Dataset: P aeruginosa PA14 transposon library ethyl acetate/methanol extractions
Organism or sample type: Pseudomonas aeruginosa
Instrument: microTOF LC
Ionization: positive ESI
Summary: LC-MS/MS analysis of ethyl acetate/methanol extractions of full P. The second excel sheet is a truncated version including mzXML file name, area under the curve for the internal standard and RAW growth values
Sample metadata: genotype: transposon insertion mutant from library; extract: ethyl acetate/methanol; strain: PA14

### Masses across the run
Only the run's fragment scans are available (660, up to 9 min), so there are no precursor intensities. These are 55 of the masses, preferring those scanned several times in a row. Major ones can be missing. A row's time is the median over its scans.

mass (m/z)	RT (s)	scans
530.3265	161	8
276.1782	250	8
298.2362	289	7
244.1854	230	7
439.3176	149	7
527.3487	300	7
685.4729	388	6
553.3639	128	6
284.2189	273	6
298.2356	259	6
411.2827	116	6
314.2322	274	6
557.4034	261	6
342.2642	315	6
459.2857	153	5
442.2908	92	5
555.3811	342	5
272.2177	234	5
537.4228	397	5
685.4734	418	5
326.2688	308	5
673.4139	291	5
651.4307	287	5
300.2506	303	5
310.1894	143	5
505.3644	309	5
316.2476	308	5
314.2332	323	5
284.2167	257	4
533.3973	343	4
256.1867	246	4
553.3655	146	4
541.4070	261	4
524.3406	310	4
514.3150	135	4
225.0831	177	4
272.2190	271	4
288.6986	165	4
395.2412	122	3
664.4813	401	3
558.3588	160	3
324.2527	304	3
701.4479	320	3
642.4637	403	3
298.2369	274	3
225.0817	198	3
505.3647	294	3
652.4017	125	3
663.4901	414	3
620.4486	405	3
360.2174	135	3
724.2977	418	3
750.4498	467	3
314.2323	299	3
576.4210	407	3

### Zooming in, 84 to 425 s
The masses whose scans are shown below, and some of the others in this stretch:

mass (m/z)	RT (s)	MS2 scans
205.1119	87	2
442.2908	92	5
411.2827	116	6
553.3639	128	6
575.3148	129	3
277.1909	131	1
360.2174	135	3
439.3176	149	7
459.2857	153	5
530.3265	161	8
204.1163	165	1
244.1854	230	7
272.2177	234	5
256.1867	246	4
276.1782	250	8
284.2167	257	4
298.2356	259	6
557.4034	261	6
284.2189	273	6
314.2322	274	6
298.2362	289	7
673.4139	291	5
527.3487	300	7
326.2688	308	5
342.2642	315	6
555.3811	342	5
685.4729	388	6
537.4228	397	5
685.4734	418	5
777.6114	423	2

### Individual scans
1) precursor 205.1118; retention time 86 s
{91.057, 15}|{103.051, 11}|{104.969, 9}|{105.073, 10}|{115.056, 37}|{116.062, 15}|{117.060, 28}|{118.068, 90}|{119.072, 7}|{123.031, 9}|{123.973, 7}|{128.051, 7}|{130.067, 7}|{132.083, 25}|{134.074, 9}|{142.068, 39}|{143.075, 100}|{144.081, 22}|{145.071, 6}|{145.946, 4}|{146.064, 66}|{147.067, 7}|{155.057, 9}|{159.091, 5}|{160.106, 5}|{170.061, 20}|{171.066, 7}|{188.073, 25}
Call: Reads as calcium adduct ion (CaC6H19N3O2+). Confidence 0.71.

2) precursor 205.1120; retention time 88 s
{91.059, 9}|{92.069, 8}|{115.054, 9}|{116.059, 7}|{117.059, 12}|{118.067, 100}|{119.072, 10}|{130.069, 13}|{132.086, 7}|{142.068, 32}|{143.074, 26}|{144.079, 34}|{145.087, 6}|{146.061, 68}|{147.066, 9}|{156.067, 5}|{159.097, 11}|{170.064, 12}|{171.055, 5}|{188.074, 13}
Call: Reads as calcium adduct ion (CaC6H19N3O2+). Confidence 0.71.

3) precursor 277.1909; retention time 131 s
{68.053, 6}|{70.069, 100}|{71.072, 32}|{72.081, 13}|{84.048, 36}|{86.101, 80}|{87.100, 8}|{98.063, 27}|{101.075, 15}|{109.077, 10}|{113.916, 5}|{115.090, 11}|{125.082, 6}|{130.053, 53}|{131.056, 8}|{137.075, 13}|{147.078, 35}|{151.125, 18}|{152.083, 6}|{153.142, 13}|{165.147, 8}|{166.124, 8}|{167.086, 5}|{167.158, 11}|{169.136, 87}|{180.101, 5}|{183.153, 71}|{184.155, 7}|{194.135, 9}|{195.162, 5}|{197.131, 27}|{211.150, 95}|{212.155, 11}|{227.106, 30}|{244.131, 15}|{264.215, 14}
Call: Best ion formula, uncertain: C16H25N2O2+. Some main peaks are unassigned, so the spectrum may be mixed.

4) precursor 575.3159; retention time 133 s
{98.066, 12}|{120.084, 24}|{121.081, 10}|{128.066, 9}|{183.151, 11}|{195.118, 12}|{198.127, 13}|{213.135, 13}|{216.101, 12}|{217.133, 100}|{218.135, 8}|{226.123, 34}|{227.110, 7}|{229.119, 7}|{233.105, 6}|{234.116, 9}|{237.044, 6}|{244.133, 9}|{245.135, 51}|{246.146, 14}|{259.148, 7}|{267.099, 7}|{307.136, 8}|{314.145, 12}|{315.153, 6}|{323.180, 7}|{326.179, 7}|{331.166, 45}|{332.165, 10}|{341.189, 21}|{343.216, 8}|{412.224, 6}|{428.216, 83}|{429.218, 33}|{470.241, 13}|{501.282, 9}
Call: Best ion formula, uncertain: C26H44N6NaO7+. Another ion of the same compound would help confirm this. Confidence 0.68.
Assigned peaks:
m/z 183.151 C10H19N2O+
m/z 226.123 C15H16NO+
m/z 234.116 C5H17N5NaO4+
m/z 332.165 C13H27NNaO7+

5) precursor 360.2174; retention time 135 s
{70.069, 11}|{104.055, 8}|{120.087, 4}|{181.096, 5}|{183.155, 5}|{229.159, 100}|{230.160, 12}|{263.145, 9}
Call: Best ion formula, uncertain: C21H30NO4+. A better scan would help confirm this. Confidence 0.61.
Assigned peaks:
m/z 229.159 C16H21O+
m/z 263.145 C19H19O+

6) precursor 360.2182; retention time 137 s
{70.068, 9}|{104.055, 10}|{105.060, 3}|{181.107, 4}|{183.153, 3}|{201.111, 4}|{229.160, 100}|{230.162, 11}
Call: Best ion formula, uncertain: C21H30NO4+. A better scan would help confirm this. Confidence 0.64.
Assigned peaks:
m/z 201.111 C10H17O4+
m/z 229.160 C16H21O+

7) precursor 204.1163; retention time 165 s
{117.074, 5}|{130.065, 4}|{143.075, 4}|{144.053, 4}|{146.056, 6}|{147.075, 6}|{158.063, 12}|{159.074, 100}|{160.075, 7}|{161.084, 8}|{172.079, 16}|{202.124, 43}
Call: Reads as calcium adduct ion (CaC7H20N2O2+). Confidence 0.55.

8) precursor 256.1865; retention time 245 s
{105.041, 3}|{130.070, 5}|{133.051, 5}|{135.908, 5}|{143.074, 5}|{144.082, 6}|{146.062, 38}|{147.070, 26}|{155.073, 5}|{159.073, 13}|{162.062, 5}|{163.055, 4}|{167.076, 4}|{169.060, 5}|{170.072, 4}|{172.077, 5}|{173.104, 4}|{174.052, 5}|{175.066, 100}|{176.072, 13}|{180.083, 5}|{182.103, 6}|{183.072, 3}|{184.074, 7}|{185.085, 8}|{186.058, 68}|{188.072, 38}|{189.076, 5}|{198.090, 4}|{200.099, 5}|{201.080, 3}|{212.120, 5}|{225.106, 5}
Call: Reads as calcium adduct ion (CaC12H28N2O+). Confidence 0.80.

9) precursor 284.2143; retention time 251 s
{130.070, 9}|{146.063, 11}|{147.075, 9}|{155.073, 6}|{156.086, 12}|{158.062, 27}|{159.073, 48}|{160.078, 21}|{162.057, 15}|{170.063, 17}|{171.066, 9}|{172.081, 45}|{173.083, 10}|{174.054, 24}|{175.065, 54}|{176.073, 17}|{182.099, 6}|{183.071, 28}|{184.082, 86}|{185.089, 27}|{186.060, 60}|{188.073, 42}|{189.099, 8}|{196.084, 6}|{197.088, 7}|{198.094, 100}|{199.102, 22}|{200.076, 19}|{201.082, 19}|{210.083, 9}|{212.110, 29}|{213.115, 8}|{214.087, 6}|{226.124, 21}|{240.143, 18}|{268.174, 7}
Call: Reads as calcium adduct ion (CaC14H32N2O+). Confidence 0.91.

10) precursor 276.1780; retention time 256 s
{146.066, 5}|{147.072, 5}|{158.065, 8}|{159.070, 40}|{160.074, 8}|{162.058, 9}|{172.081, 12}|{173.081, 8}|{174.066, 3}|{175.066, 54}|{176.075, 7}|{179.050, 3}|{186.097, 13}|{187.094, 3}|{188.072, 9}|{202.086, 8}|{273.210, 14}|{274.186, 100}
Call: Reads as calcium adduct ion (CaC16H28O+). Confidence 0.73.

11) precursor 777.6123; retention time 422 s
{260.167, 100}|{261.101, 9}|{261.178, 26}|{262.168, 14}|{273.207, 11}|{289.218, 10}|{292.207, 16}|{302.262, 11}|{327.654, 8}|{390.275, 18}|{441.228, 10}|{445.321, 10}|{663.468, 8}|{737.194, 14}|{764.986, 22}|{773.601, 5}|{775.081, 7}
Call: Tentatively the lipid PC 34:1 (C42H82NO8P, [M+NH4]+). Confidence 0.60.
Assigned peaks:
m/z 289.218 C19H29O2+
m/z 663.468 C34H68N2O8P+

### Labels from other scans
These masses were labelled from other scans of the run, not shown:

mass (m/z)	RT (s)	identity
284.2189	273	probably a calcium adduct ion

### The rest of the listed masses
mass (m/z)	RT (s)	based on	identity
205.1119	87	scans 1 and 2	probably a calcium adduct ion
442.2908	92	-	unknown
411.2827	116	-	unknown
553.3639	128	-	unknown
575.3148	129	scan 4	tentatively C26H44N6NaO7+
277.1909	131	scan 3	tentatively C16H25N2O2+ (the spectrum may be mixed)
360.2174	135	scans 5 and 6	tentatively C21H30NO4+
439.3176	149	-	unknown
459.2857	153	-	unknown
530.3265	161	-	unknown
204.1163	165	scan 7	probably a calcium adduct ion
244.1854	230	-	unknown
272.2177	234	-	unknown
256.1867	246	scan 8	probably a calcium adduct ion
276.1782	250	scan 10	probably a calcium adduct ion
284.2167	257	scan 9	probably a calcium adduct ion
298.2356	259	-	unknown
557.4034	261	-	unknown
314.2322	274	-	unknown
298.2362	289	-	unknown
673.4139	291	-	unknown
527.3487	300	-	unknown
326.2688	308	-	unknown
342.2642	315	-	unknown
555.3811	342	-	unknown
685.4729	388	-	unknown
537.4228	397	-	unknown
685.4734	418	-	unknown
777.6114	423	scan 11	tentatively PC 34:1, C42H82NO8P [M+NH4]+